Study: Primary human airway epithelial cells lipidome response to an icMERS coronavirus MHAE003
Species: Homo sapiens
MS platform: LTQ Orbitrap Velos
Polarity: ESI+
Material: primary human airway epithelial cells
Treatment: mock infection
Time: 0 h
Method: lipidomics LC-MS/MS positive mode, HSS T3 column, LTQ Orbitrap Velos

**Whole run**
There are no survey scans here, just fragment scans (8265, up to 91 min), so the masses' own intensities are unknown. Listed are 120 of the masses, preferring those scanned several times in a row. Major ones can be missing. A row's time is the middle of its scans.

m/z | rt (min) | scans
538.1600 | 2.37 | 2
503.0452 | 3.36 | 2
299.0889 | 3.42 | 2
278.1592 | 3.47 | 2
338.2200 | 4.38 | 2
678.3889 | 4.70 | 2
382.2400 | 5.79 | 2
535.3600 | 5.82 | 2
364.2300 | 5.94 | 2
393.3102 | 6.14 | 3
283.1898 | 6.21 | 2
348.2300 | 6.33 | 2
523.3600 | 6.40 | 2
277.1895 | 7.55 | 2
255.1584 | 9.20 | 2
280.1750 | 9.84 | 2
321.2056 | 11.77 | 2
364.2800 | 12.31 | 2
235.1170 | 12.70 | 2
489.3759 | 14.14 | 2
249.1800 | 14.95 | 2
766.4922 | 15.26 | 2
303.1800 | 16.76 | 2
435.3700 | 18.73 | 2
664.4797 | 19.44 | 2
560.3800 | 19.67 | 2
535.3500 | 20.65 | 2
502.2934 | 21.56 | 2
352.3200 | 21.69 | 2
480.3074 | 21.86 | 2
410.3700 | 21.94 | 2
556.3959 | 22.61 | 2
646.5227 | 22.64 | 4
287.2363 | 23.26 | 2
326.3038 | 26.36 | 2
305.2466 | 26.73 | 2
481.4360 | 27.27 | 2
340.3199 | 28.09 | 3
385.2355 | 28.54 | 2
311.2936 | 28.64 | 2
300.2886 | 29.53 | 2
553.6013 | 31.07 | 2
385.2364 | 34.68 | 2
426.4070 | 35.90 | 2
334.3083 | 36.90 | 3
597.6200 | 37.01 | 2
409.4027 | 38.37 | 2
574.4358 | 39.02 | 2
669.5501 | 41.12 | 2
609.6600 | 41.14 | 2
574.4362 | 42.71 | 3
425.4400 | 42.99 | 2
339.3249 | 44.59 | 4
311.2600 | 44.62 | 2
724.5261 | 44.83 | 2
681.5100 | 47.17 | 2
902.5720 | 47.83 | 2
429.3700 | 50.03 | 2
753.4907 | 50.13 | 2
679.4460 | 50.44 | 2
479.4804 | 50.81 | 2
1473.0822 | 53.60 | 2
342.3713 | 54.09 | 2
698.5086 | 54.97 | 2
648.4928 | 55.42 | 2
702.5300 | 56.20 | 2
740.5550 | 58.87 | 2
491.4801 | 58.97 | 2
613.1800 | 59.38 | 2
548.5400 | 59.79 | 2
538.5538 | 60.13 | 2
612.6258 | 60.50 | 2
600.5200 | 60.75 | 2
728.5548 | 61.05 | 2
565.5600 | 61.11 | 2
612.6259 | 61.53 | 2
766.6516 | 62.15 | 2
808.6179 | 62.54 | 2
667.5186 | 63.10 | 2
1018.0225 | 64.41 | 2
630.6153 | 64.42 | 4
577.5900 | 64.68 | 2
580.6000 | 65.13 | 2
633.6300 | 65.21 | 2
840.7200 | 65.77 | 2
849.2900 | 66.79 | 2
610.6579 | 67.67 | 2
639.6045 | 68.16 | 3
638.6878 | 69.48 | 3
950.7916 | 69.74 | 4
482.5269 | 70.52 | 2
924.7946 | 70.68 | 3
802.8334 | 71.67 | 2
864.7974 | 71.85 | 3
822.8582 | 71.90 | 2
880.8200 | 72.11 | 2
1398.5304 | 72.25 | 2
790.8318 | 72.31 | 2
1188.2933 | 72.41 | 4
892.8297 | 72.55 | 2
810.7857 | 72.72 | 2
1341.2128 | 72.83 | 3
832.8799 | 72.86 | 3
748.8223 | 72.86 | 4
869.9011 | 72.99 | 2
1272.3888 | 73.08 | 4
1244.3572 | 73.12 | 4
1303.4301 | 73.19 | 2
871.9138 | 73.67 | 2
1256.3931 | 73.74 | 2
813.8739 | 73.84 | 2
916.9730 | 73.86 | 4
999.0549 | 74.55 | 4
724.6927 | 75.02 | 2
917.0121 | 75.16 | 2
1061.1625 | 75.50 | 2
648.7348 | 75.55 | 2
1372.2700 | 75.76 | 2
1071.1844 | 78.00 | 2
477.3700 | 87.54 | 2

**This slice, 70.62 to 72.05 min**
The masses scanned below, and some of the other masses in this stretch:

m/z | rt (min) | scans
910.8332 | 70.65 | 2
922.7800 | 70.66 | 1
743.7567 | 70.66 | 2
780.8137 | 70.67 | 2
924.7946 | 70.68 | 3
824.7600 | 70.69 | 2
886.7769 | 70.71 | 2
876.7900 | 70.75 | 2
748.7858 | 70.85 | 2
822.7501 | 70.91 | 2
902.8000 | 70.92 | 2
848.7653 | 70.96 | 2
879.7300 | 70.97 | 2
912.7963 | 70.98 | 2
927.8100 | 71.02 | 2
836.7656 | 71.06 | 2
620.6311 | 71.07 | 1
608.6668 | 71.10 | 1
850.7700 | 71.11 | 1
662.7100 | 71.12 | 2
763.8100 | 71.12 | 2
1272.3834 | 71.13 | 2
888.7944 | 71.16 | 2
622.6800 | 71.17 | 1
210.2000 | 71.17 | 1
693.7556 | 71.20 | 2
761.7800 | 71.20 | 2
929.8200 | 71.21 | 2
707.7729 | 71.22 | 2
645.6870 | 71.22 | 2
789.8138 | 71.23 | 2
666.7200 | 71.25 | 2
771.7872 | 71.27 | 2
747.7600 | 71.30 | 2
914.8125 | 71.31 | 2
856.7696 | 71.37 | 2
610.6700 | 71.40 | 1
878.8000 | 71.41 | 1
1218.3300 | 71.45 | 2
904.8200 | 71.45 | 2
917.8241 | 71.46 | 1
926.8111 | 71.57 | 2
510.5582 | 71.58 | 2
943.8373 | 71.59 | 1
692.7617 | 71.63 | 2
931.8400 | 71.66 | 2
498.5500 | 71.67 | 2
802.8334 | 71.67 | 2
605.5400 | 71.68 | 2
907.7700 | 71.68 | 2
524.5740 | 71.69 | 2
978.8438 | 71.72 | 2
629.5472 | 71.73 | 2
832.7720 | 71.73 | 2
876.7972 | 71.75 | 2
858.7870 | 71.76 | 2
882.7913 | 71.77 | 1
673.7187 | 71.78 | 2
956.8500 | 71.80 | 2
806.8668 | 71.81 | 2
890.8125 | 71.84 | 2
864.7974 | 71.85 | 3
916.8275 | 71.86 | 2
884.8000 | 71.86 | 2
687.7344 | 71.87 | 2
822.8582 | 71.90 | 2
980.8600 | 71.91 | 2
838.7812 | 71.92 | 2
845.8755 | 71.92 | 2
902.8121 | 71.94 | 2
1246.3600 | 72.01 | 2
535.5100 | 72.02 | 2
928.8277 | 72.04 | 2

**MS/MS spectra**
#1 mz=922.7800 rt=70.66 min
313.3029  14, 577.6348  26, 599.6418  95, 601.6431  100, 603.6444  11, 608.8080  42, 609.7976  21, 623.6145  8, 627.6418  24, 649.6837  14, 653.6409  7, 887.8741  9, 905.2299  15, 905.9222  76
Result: Tentative composition C59H104NO6+. Some main peaks are unassigned, so the spectrum may be mixed.

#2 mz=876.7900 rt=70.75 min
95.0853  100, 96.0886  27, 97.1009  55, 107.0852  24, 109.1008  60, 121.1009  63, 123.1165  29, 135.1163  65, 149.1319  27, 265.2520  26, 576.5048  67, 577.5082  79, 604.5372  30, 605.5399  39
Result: Ion formula C55H106NO6+; adduct and structure open. Confidence 0.96. Class: Glycerolipids.
Fragment ions: m/z 605.5399 C38H71NO4+•; m/z 577.5082 C36H67NO4+•; m/z 265.2520 C18H33O+; m/z 149.1319 C11H17+; m/z 135.1163 C10H15+; m/z 123.1165 C9H15+; m/z 121.1009 C9H13+; m/z 109.1008 C8H13+; m/z 107.0852 C8H11+; m/z 97.1009 C7H13+; m/z 95.0853 C7H11+

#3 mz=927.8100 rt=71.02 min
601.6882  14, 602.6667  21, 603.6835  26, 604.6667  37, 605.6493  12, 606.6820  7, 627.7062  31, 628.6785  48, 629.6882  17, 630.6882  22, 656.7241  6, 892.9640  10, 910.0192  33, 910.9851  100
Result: Tentative composition C59H108NO6+. The selected precursor is its M+1 isotope peak.

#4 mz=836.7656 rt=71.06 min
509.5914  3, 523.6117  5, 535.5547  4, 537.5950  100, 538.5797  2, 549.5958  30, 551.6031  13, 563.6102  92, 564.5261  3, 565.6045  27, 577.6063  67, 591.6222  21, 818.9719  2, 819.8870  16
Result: Tentative composition C52H102NO6+.
Fragment ions: m/z 563.6102 C39H79O+; m/z 549.5958 C38H77O+; m/z 537.5950 C37H77O+

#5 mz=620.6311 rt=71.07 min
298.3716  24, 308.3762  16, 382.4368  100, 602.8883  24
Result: Tentative composition C41H82NO2+. A better scan would help confirm this.

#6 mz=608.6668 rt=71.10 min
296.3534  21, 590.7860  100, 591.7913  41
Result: Reads as inorganic or metal-containing ion. A better scan would help confirm this. Confidence 0.78.

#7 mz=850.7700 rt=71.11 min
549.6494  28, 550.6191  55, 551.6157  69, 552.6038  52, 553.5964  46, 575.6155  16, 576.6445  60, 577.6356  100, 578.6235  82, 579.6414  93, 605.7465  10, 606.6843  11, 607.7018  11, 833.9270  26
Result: Tentative composition C53H102NO6+. The selected precursor is its M+2 isotope peak.

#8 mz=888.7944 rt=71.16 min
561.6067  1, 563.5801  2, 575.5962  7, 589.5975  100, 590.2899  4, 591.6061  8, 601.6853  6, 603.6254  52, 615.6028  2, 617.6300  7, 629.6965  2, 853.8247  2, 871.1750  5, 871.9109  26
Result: Ion formula C56H106NO6+; adduct and structure open. A better scan would help confirm this.

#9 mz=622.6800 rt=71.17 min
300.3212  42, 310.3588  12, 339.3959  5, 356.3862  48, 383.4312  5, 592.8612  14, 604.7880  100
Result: Tentative composition C42H88NO+. A better scan would help confirm this.

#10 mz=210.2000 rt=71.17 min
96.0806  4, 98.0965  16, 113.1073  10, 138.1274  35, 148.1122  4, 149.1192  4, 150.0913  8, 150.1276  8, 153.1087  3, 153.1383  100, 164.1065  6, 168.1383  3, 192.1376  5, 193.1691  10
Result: Unknown.

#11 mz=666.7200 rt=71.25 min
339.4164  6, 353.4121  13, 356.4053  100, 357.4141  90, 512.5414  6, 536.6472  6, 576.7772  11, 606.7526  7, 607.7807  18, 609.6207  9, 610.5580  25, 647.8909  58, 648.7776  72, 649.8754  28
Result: Reads as inorganic or metal-containing ion. Confidence 0.65.

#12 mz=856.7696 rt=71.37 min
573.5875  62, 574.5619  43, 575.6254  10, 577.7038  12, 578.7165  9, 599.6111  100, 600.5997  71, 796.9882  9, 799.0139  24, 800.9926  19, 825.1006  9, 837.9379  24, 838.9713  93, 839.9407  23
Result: Tentative composition C55H102NO5+. A better scan would help confirm this.

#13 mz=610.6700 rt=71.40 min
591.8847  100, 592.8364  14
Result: Reads as inorganic or metal-containing ion. A better scan would help confirm this. Confidence 0.62.

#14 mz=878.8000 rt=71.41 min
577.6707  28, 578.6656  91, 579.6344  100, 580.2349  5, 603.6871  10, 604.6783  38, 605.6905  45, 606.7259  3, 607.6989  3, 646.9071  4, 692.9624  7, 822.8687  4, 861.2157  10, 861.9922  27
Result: Tentative composition C55H106NO6+. The selected precursor is its M+2 isotope peak.

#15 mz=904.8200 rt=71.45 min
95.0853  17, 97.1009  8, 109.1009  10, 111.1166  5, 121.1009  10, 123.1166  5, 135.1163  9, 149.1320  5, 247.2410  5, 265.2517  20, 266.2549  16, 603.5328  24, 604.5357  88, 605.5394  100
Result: Ion formula C57H108NO6+; adduct and structure open. Confidence 0.90. Class: Glycerolipids. The selected precursor is its M+2 isotope peak.

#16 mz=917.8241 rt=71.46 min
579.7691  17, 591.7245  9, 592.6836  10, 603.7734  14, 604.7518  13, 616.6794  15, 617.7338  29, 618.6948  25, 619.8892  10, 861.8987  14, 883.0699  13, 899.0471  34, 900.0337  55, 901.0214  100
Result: Tentative composition C57H109N2O6+. Another ion of the same compound would help confirm this.

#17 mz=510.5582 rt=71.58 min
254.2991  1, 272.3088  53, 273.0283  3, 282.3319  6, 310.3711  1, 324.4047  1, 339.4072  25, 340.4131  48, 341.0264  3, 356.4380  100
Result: Ion formula C34H72NO+; adduct and structure open. A better scan would help confirm this. Some main peaks are unassigned, so the spectrum may be mixed.

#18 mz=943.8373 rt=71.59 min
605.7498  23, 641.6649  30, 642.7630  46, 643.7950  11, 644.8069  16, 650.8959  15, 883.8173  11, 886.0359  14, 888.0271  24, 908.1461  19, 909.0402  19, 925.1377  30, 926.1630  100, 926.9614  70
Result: Tentative composition C59H111N2O6+. Another ion of the same compound would help confirm this.

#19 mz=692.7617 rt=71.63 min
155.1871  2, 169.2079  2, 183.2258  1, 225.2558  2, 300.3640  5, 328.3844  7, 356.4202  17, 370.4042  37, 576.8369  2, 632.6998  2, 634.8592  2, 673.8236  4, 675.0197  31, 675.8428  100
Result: Reads as inorganic or metal-containing ion. A better scan would help confirm this. Confidence 0.73.

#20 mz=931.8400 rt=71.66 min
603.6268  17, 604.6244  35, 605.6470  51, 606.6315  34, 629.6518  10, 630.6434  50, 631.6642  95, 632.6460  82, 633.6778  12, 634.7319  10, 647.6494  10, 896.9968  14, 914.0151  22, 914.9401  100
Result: Tentative composition C58H111N2O6+. Another ion of the same compound would help confirm this. Confidence 0.85.

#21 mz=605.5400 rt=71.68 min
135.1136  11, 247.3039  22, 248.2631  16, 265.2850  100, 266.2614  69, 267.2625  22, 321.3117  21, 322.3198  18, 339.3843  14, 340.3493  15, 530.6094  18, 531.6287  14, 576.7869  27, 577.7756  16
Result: Tentative composition C39H71O4+. The selected precursor is its M+2 isotope peak.

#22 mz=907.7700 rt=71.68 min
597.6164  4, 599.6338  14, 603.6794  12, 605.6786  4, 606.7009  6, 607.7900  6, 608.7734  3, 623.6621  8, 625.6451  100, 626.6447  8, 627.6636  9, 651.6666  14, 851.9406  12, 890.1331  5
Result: Tentative composition C59H103O6+.
Fragment ions: m/z 651.6666 C43H87O3+; m/z 625.6451 C41H85O3+; m/z 603.6794 C43H87+

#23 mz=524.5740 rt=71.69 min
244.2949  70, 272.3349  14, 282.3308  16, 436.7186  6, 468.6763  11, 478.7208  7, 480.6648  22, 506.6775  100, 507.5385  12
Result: Ion formula C35H74NO+; adduct and structure open. A better scan would help confirm this.

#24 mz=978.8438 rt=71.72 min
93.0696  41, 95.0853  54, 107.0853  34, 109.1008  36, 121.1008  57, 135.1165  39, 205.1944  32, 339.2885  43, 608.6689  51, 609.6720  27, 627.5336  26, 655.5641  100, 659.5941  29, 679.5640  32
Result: Ion formula C63H112NO6+; adduct and structure open. Confidence 1.00. Class: Glycerolipids.
Fragment ions: m/z 679.5640 C45H75O4+; m/z 659.5941 C43H79O4+; m/z 655.5641 C43H75O4+; m/z 627.5336 C41H71O4+; m/z 608.6689 C41H86NO+; m/z 339.2885 C21H39O3+; m/z 205.1944 C15H25+; m/z 135.1165 C10H15+; m/z 121.1008 C9H13+; m/z 109.1008 C8H13+; m/z 107.0853 C8H11+; m/z 95.0853 C7H11+; m/z 93.0696 C7H9+

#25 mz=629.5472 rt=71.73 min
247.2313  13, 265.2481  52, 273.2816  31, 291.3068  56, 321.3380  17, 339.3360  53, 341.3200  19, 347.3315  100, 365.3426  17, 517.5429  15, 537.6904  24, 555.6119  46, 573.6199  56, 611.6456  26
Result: Tentative composition C41H73O4+.

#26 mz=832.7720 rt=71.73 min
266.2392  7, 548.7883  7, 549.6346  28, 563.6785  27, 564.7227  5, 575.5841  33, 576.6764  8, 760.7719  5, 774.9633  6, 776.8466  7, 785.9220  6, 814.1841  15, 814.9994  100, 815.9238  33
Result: Tentative composition C53H102NO5+. A better scan would help confirm this.

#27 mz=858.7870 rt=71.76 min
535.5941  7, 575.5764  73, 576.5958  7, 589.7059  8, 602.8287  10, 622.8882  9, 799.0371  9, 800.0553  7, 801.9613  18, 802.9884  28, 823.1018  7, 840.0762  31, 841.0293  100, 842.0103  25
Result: Tentative composition C55H104NO5+. A better scan would help confirm this.

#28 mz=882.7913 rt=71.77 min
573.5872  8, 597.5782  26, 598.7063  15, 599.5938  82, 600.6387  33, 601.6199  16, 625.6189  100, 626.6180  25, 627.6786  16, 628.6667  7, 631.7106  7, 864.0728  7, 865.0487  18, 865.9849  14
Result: Tentative composition C57H104NO5+. A better scan would help confirm this.

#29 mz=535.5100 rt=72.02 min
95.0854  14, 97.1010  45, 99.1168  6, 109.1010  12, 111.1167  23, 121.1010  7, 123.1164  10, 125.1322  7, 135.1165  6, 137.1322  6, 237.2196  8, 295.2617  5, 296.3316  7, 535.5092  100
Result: Tentative composition C35H67O3+. Confidence 0.58.
Fragment ions: m/z 535.5092 C35H67O3+ (precursor); m/z 295.2617 C19H35O2+; m/z 237.2196 C16H29O+; m/z 137.1322 C10H17+; m/z 135.1165 C10H15+; m/z 125.1322 C9H17+; m/z 123.1164 C9H15+; m/z 121.1010 C9H13+; m/z 111.1167 C8H15+; m/z 109.1010 C8H13+; m/z 99.1168 C7H15+; m/z 97.1010 C7H13+; m/z 95.0854 C7H11+

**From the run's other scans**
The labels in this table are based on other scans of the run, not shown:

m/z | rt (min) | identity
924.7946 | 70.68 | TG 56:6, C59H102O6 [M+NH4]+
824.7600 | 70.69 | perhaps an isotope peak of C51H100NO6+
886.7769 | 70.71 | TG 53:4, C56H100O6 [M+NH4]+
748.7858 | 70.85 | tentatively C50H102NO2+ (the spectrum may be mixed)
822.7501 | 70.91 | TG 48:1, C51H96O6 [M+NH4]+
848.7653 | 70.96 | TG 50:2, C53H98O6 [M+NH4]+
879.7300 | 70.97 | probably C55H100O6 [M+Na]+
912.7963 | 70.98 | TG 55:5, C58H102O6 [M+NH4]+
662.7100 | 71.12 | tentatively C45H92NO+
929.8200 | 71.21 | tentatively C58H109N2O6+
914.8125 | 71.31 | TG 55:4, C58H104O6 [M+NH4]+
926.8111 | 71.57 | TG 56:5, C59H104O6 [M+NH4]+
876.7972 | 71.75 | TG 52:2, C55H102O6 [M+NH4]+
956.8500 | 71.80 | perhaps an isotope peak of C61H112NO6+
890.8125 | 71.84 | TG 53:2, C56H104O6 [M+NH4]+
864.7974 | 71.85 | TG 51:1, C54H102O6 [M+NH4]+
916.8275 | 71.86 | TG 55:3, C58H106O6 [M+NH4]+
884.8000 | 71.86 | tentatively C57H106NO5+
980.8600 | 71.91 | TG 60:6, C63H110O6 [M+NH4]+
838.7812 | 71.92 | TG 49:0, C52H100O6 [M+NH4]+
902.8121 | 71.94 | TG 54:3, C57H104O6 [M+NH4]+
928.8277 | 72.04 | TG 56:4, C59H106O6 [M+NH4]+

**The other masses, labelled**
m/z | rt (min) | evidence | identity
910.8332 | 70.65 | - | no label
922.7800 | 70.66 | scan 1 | tentatively C59H104NO6+ (the spectrum may be mixed)
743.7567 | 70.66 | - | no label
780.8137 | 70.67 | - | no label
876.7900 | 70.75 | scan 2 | C55H106NO6+
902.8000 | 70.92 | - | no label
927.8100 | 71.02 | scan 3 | perhaps an isotope peak of C59H108NO6+
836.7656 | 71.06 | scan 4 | tentatively C52H102NO6+
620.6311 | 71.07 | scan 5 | tentatively C41H82NO2+
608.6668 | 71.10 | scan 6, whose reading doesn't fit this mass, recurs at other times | no label (perhaps background, or a peak's tail)
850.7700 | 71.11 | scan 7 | perhaps an isotope peak of C53H102NO6+
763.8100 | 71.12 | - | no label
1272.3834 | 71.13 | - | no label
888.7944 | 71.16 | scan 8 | probably C56H106NO6+
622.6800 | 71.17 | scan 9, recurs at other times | tentatively C42H88NO+ (perhaps background, or a peak's tail)
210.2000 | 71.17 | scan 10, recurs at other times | no label (perhaps background, or a peak's tail)
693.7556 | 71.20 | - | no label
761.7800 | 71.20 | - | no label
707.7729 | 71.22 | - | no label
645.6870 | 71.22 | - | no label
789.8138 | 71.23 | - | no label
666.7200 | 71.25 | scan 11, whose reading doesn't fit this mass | no label
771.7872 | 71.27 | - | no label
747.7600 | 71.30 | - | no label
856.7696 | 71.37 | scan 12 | tentatively C55H102NO5+
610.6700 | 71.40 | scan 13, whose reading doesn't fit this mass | no label
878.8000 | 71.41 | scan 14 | perhaps an isotope peak of C55H106NO6+
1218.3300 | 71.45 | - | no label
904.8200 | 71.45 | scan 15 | perhaps an isotope peak of C57H108NO6+
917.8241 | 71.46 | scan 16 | tentatively C57H109N2O6+
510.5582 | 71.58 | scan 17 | probably C34H72NO+ (the spectrum may be mixed)
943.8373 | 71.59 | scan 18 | tentatively C59H111N2O6+
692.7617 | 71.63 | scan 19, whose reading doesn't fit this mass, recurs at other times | no label (perhaps background, or a peak's tail)
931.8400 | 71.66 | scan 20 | tentatively C58H111N2O6+
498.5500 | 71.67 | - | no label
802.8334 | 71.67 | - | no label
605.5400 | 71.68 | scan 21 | perhaps an isotope peak of C39H71O4+
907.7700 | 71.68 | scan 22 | tentatively C59H103O6+
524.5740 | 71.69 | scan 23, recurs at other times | probably C35H74NO+ (perhaps background, or a peak's tail)
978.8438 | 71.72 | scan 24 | C63H112NO6+
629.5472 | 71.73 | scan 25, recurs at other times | tentatively C41H73O4+ (perhaps background, or a peak's tail)
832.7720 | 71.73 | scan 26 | tentatively C53H102NO5+
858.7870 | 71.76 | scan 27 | tentatively C55H104NO5+
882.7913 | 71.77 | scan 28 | tentatively C57H104NO5+
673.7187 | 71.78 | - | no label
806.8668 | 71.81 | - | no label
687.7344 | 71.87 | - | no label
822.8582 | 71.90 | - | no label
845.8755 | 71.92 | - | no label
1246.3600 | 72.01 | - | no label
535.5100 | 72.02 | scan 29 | tentatively C35H67O3+